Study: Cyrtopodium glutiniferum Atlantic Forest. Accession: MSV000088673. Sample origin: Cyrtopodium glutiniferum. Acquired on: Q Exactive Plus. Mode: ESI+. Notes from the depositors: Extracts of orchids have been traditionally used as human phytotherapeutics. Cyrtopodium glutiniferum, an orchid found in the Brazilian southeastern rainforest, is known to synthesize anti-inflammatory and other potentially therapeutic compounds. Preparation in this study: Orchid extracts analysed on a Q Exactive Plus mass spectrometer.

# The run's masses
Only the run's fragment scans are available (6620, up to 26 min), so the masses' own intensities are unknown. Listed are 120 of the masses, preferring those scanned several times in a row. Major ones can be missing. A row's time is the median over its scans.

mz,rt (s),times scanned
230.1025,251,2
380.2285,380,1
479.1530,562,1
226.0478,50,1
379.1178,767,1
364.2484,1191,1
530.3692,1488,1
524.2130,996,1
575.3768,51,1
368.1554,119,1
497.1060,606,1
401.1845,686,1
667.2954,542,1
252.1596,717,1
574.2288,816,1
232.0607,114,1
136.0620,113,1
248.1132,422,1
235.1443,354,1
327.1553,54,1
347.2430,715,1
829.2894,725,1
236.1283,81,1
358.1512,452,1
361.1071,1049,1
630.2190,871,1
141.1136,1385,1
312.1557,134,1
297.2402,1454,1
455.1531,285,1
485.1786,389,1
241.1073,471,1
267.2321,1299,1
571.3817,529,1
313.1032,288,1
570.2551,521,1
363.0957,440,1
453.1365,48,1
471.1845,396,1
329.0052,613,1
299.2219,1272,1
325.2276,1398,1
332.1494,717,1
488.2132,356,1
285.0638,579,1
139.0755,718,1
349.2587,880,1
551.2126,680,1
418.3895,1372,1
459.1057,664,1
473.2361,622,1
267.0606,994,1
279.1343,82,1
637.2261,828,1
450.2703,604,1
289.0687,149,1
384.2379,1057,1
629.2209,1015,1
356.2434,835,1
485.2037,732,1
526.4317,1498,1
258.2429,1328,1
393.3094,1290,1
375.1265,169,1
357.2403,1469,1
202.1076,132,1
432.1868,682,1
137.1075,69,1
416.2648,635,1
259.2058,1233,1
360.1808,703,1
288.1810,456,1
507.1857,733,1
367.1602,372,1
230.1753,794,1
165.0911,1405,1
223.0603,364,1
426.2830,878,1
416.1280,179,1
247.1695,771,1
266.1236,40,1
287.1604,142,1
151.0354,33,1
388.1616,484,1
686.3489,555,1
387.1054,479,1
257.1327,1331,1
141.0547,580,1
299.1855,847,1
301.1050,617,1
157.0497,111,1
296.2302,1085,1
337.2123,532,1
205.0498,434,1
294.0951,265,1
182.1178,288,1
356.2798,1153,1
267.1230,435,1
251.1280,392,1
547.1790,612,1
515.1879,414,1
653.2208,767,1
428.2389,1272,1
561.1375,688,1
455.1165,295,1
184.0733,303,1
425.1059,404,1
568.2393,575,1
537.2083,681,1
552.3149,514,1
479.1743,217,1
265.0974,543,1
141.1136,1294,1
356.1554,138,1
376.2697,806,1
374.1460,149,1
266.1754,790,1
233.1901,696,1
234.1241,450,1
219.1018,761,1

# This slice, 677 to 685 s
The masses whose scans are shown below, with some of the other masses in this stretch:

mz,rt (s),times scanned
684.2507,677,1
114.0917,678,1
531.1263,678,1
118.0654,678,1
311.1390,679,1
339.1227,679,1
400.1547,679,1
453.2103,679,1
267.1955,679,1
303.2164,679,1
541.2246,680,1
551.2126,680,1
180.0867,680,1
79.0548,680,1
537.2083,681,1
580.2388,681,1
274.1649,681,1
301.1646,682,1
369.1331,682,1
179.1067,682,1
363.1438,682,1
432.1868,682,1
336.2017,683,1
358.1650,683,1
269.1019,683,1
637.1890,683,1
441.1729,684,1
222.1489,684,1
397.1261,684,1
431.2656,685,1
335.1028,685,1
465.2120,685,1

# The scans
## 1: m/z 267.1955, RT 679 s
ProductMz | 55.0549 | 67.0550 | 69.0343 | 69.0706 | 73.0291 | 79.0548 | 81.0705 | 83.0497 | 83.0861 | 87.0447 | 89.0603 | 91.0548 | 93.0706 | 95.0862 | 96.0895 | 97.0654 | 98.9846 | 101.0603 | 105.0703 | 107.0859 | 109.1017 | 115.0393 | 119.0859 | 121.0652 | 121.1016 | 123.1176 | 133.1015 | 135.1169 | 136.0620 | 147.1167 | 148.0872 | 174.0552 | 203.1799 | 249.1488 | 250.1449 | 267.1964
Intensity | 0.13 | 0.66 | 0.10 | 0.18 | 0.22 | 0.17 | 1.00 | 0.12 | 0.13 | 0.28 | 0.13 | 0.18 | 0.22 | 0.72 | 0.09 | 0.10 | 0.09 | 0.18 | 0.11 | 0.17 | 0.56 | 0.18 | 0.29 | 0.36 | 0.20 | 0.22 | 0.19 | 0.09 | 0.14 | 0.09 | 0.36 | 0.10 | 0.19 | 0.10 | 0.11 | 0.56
Ion formula C16H27O3+; adduct and structure open. Confidence 0.95.
Peaks: 55.0549: C4H7+; 67.0550: C5H7+; 69.0343: C4H5O+; 69.0706: C5H9+; 73.0291: C3H5O2+; 79.0548: C6H7+; 81.0705: C6H9+; 83.0497: C5H7O+; 83.0861: C6H11+; 87.0447: C4H7O2+; 91.0548: C7H7+; 93.0706: C7H9+; 95.0862: C7H11+; 97.0654: C6H9O+; 101.0603: C5H9O2+; 105.0703: C8H9+; 107.0859: C8H11+; 109.1017: C8H13+; 115.0393: C5H7O3+; 119.0859: C9H11+; 121.0652: C8H9O+; 121.1016: C9H13+; 123.1176: C9H15+; 133.1015: C10H13+; 135.1169: C10H15+; 147.1167: C11H15+; 203.1799: C15H23+ (loss of CH2O2 + H2O); 267.1964: C16H27O3+ (precursor)

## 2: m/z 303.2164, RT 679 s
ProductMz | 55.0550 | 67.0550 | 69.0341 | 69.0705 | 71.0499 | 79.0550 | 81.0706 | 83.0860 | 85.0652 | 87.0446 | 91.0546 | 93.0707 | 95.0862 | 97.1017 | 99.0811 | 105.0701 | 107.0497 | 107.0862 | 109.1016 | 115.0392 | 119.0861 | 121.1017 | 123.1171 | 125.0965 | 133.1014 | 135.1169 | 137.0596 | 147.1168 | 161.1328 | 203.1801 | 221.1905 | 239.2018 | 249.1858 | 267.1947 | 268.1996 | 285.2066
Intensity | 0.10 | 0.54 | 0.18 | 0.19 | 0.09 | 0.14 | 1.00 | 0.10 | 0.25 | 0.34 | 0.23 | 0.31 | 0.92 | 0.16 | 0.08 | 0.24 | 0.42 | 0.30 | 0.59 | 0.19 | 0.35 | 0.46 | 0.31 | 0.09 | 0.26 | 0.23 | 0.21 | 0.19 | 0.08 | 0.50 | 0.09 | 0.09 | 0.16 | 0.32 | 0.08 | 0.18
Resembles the [M+H]+ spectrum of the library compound (O=C(O)CCCCCCCCCCC(=O)CCCCC(=O)O, m/z 315.2166); the precursor differs by -C. (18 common, 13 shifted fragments) So [M+H]+ of C16H30O5. The scaffold is a hypothesis.
Peaks: 55.0550: C4H7+; 67.0550: C5H7+; 69.0705: C5H9+; 79.0550: C6H7+; 81.0706: C6H9+; 83.0860: C6H11+; 85.0652: C5H9O+; 91.0546: C7H7+; 93.0707: C7H9+; 95.0862: C7H11+; 97.1017: C7H13+; 99.0811: C6H11O+; 105.0701: C8H9+; 107.0862: C8H11+; 109.1016: C8H13+; 119.0861: C9H11+; 121.1017: C9H13+; 123.1171: C9H15+; 125.0965: C8H13O+; 133.1014: C10H13+; 135.1169: C10H15+; 147.1168: C11H15+; 161.1328: C12H17+; 203.1801: C15H23+; 221.1905: C15H25O+; 239.2018: C15H27O2+ (loss of CH2O2 + H2O); 249.1858: C16H25O2+ (loss of 3 H2O); 285.2066: C16H29O4+ (loss of H2O)

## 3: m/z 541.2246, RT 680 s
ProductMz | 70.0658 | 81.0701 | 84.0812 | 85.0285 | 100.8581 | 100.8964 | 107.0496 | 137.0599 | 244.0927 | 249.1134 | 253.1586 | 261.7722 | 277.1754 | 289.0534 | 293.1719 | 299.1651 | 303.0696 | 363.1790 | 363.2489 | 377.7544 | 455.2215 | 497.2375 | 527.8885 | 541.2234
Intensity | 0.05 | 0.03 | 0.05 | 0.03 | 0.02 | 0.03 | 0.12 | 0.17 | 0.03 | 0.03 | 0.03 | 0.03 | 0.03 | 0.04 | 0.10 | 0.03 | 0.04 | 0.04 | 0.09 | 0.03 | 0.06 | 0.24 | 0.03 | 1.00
Losses from the precursor: CO2 to 497.2375. Low-mass fragments fit 107.0496 C7H7O+, 85.0285 C4H5O2+, 84.0812 C5H10N+, 81.0701 C6H9+, 70.0658 C4H8N+.

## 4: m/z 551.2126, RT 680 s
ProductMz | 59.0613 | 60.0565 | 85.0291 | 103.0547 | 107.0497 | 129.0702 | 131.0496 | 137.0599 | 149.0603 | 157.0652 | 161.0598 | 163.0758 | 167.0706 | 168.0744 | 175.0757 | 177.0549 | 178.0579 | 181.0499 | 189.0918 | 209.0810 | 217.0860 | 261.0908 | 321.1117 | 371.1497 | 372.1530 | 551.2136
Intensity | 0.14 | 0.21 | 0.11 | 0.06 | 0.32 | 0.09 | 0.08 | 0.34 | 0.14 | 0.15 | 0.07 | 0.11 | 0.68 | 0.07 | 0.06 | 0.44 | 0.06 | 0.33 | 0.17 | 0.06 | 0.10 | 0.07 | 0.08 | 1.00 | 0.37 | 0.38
C27H35O12+; most likely C27H34O12 as [M+H]+. No structure assigned. Confidence 0.82.
Structure candidates for C27H34O12 [M+H]+, most likely first: COc1cc(CC2COC(=O)C2Cc2cc(OC)c(O)c(OC)c2)ccc1OC1OC(CO)C(O)C(O)C1O (in silico), p=6%; COc1cc(CC2COC(=O)C2Cc2cc(OC)c(OC3OC(CO)C(O)C(O)C3O)c(OC)c2)ccc1O (in silico), p=4%; none of these, p=90%
Peaks: 85.0291: C4H5O2+; 103.0547: C8H7+; 107.0497: C7H7O+; 129.0702: C10H9+; 131.0496: C9H7O+; 137.0599: C8H9O2+; 149.0603: C9H9O2+; 157.0652: C11H9O+; 161.0598: C10H9O2+; 163.0758: C10H11O2+; 167.0706: C9H11O3+; 175.0757: C11H11O2+; 177.0549: C10H9O3+; 181.0499: C9H9O4+; 189.0918: C12H13O2+; 209.0810: C11H13O4+; 217.0860: C13H13O3+; 371.1497: C21H23O6+; 551.2136: C27H35O12+ (precursor)

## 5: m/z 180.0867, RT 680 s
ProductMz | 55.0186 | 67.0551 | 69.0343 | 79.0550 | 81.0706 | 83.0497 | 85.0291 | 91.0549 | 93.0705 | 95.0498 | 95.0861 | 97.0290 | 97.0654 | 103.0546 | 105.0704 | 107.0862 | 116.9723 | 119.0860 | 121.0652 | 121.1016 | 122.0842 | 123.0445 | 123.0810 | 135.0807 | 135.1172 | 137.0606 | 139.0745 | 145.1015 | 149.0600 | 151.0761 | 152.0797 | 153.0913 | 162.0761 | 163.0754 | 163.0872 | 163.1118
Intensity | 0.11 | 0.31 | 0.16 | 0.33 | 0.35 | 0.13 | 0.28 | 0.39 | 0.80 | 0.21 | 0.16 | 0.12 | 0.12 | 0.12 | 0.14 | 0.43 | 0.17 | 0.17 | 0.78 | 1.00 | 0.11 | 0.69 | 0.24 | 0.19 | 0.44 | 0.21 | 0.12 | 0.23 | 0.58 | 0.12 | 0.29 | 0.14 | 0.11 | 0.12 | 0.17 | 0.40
Ion formula C6H14NO5+; adduct and structure open. This ion alone may not settle the call. Some main peaks are unassigned, so the spectrum may be mixed.

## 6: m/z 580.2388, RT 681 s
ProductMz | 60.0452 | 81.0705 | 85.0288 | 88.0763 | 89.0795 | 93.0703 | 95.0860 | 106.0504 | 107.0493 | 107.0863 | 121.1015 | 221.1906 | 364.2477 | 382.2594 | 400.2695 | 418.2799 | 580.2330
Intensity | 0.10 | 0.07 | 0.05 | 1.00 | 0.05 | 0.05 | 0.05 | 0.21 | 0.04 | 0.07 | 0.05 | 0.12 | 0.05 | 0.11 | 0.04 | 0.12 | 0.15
Low-mass fragments fit 107.0863 C8H11+, 106.0504 C3H8NO3+, 95.0860 C7H11+, 88.0763 C4H10NO+, 81.0705 C6H9+.

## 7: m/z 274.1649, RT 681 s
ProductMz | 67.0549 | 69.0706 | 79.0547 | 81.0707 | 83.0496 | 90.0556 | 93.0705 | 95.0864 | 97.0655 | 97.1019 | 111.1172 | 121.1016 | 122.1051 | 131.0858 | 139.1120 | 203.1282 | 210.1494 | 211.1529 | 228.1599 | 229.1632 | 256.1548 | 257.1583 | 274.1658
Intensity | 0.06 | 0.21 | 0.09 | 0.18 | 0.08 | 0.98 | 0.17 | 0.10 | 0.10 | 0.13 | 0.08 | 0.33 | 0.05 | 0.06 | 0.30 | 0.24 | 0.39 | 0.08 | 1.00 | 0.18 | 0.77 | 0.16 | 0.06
C13H24NO5+; most likely C13H23NO5 as [M+H]+. No structure assigned. Confidence 0.99.
Structure candidates for C13H23NO5 [M+H]+, most likely first: 10-(1-carboxyethylamino)-10-oxodecanoic acid, CC(NC(=O)CCCCCCCCC(=O)O)C(=O)O (in silico), p=21%; none of these, p=79%
Peaks: 67.0549: C5H7+; 69.0706: C5H9+; 79.0547: C6H7+; 81.0707: C6H9+; 83.0496: C5H7O+; 90.0556: C3H8NO2+; 93.0705: C7H9+; 95.0864: C7H11+; 97.0655: C6H9O+; 97.1019: C7H13+; 111.1172: C8H15+; 121.1016: C9H13+; 131.0858: C10H11+; 139.1120: C9H15O+; 203.1282: C10H19O4+ (loss of C3H5NO); 210.1494: C12H20NO2+ (loss of CH2O2 + H2O); 228.1599: C12H22NO3+ (loss of CH2O2); 256.1548: C13H22NO4+ (loss of H2O); 274.1658: C13H24NO5+ (precursor)

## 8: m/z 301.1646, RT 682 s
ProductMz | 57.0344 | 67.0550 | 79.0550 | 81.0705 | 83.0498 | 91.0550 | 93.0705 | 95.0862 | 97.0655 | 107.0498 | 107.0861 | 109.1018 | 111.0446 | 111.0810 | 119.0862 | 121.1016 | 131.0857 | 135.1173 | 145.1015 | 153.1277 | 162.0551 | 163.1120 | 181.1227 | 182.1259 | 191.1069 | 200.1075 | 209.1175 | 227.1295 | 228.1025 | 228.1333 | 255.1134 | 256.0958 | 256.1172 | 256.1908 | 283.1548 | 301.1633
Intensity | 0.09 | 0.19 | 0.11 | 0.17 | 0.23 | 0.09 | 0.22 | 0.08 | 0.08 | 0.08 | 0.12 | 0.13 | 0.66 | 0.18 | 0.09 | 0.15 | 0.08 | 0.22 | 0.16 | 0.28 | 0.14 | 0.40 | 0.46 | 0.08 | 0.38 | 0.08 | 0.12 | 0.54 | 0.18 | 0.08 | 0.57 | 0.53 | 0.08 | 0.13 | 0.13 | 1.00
Losses from the precursor: H2O to 283.1548, C6H12O6 to 121.1016. Low-mass fragments fit 163.1120 C11H15O+, 153.1277 C10H17O+, 135.1173 C10H15+, 121.1016 C9H13+, 119.0862 C9H11+, 111.0810 C7H11O+, 111.0446 C6H7O2+, 109.1018 C8H13+, 107.0861 C8H11+, 107.0498 C7H7O+, 97.0655 C6H9O+, 95.0862 C7H11+, 93.0705 C7H9+, 91.0550 C7H7+, 83.0498 C5H7O+, 81.0705 C6H9+, 79.0550 C6H7+.

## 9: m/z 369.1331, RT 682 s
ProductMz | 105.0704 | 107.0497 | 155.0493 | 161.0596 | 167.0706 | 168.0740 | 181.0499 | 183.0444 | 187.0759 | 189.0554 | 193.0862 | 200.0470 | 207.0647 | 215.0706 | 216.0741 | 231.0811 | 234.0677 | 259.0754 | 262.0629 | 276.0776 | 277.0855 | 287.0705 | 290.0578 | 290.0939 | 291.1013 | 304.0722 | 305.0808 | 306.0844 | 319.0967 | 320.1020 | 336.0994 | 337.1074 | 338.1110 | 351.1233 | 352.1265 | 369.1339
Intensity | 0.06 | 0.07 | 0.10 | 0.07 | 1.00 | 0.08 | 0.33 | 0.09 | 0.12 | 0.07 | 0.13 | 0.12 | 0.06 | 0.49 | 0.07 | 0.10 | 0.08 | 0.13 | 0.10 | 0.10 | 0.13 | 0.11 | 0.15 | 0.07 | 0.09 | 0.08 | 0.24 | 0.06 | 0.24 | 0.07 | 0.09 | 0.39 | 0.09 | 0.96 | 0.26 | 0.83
Ion formula C21H21O6+; adduct and structure open. Confidence 0.98.
Peaks: 105.0704: C8H9+; 107.0497: C7H7O+; 155.0493: C11H7O+; 161.0596: C10H9O2+; 167.0706: C9H11O3+; 181.0499: C9H9O4+; 183.0444: C12H7O2+; 187.0759: C12H11O2+; 189.0554: C11H9O3+; 193.0862: C11H13O3+; 200.0470: C12H8O3+•; 215.0706: C13H11O3+; 231.0811: C17H11O+; 262.0629: C17H10O3+•; 287.0705: C19H11O3+; 290.0578: C18H10O4+•; 351.1233: C21H19O5+ (loss of H2O); 369.1339: C21H21O6+ (precursor)

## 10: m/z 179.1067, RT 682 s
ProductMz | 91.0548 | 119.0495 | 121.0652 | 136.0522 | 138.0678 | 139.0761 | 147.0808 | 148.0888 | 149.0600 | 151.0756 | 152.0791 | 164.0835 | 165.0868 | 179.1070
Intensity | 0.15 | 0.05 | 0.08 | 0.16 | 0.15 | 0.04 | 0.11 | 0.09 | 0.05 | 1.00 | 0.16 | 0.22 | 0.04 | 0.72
C11H15O2+; most likely C11H14O2 as [M+H]+. No structure assigned. Confidence 0.75.
Structure candidates for C11H14O2 [M+H]+, most likely first: Methyl isoeugenol, CC=Cc1ccc(OC)c(OC)c1, p=38%; none of these, p=62%
Peaks: 91.0548: C7H7+ (loss of C4H8O2); 119.0495: C8H7O+ (loss of C3H8O); 121.0652: C8H9O+ (loss of C3H6O); 136.0522: C8H8O2+•; 138.0678: C8H10O2+•; 139.0761: C8H11O2+ (loss of C3H4); 147.0808: C10H11O+ (loss of CH4O); 149.0600: C9H9O2+ (loss of C2H6); 151.0756: C9H11O2+ (loss of C2H4); 164.0835: C10H12O2+•; 179.1070: C11H15O2+ (precursor)

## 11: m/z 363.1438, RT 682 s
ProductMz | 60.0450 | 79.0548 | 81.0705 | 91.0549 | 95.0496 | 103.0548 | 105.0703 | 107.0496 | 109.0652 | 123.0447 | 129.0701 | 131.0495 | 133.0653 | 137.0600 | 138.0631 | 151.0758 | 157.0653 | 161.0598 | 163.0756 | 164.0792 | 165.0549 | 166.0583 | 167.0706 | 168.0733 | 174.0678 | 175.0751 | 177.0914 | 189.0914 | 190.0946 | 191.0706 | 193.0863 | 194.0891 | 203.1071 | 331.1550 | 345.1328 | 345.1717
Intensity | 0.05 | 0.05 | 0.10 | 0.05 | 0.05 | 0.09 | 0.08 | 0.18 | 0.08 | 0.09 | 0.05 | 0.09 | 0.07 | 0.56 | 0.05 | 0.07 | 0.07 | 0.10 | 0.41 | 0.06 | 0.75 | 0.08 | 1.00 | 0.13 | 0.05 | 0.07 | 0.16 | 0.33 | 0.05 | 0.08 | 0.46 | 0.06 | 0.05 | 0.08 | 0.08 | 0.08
Ion formula C19H23O7+; adduct and structure open. Confidence 0.99.
Peaks: 79.0548: C6H7+; 81.0705: C6H9+; 91.0549: C7H7+; 95.0496: C6H7O+; 103.0548: C8H7+; 105.0703: C8H9+; 107.0496: C7H7O+; 109.0652: C7H9O+; 123.0447: C7H7O2+; 129.0701: C10H9+; 131.0495: C9H7O+; 133.0653: C9H9O+; 137.0600: C8H9O2+; 151.0758: C9H11O2+; 157.0653: C11H9O+; 161.0598: C10H9O2+; 163.0756: C10H11O2+; 165.0549: C9H9O3+; 167.0706: C9H11O3+; 175.0751: C11H11O2+; 177.0914: C11H13O2+; 189.0914: C12H13O2+; 191.0706: C11H11O3+; 193.0863: C11H13O3+; 203.1071: C13H15O2+

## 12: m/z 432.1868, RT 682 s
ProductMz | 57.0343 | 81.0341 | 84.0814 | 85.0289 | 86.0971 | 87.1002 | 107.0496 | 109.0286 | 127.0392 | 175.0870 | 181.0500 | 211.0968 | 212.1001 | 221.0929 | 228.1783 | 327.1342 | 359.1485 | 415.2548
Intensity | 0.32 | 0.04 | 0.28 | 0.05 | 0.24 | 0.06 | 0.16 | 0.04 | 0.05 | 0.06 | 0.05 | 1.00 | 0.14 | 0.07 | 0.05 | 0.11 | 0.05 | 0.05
Ion formula C19H30NO10+; adduct and structure open. Confidence 0.96.
Peaks: 57.0343: C3H5O+; 81.0341: C5H5O+; 85.0289: C4H5O2+; 107.0496: C7H7O+; 109.0286: C6H5O2+; 127.0392: C6H7O3+; 181.0500: C9H9O4+; 211.0968: C11H15O4+

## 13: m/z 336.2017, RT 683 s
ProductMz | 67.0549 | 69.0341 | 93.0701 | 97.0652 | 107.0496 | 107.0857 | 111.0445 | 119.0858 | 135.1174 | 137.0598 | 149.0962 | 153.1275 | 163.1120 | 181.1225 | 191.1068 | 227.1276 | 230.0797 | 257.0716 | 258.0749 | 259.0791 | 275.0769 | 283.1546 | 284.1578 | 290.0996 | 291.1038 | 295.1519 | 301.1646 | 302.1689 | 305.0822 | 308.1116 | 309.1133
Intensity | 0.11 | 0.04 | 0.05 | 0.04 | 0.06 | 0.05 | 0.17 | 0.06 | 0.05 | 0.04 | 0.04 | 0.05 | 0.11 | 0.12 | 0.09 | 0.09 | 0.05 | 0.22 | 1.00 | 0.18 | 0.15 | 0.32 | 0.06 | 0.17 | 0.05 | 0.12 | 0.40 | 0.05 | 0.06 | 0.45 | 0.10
Losses from the precursor: H2O + NH3 to 301.1646. Low-mass fragments fit 135.1174 C10H15+, 119.0858 C9H11+, 111.0445 C6H7O2+, 107.0496 C7H7O+, 93.0701 C7H9+, 67.0549 C5H7+.

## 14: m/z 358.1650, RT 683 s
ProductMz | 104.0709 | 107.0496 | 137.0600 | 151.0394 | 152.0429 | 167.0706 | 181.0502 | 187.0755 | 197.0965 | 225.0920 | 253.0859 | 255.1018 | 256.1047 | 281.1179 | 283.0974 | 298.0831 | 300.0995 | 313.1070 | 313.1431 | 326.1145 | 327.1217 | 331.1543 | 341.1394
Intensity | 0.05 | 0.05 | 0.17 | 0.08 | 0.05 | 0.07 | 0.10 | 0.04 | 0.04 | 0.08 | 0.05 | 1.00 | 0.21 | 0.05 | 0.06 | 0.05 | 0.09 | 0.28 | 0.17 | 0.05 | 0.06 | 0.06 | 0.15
Ion formula probably C20H24NO5+. Confidence 0.75.
Peaks: 107.0496: C7H7O+; 137.0600: C8H9O2+; 151.0394: C8H7O3+; 167.0706: C9H11O3+; 181.0502: C9H9O4+; 187.0755: C12H11O2+; 197.0965: C14H13O+; 225.0920: C15H13O2+; 255.1018: C16H15O3+; 281.1179: C18H17O3+ (loss of C2H7NO2); 283.0974: C17H15O4+ (loss of C3H9NO); 341.1394: C20H21O5+ (loss of NH3)

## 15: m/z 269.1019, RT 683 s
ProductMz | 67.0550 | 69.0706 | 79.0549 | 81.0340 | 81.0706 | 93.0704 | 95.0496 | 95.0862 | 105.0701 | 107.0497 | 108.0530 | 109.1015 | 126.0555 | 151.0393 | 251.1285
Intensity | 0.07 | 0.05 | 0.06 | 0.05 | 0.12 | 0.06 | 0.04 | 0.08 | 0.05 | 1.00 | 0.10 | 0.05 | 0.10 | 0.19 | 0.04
Ion formula C13H17O6+; adduct and structure open. Confidence 0.91.
Peaks: 67.0550: C5H7+; 69.0706: C5H9+; 79.0549: C6H7+; 81.0340: C5H5O+; 81.0706: C6H9+; 93.0704: C7H9+; 95.0496: C6H7O+; 95.0862: C7H11+; 105.0701: C8H9+; 107.0497: C7H7O+; 109.1015: C8H13+; 151.0393: C8H7O3+

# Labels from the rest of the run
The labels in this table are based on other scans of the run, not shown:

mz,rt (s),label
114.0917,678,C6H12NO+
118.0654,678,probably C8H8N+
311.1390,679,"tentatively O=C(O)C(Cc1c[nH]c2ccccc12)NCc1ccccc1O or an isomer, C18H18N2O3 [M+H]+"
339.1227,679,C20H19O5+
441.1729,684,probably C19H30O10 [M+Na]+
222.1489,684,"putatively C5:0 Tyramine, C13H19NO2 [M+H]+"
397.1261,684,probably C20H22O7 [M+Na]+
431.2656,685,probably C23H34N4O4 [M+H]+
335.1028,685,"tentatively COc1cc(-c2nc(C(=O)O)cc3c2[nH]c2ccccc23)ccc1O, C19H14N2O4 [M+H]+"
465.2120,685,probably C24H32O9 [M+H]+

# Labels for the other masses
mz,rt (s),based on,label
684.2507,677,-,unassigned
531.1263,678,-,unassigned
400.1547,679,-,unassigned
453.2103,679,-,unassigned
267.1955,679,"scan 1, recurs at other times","C16H27O3+ (perhaps background, or a peak's tail)"
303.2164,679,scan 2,probably C16H30O5 [M+H]+
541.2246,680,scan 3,unassigned
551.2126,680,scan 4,probably C27H34O12 [M+H]+
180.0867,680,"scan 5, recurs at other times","probably C6H14NO5+ (the spectrum may be mixed) (perhaps background, or a peak's tail)"
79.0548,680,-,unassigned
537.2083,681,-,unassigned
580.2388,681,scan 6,unassigned
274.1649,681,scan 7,probably C13H23NO5 [M+H]+
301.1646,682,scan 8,unassigned
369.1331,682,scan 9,C21H21O6+
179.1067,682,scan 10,probably C11H14O2 [M+H]+
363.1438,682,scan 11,C19H23O7+
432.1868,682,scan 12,C19H30NO10+
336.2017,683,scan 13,unassigned
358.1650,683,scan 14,tentatively C20H24NO5+
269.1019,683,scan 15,C13H17O6+
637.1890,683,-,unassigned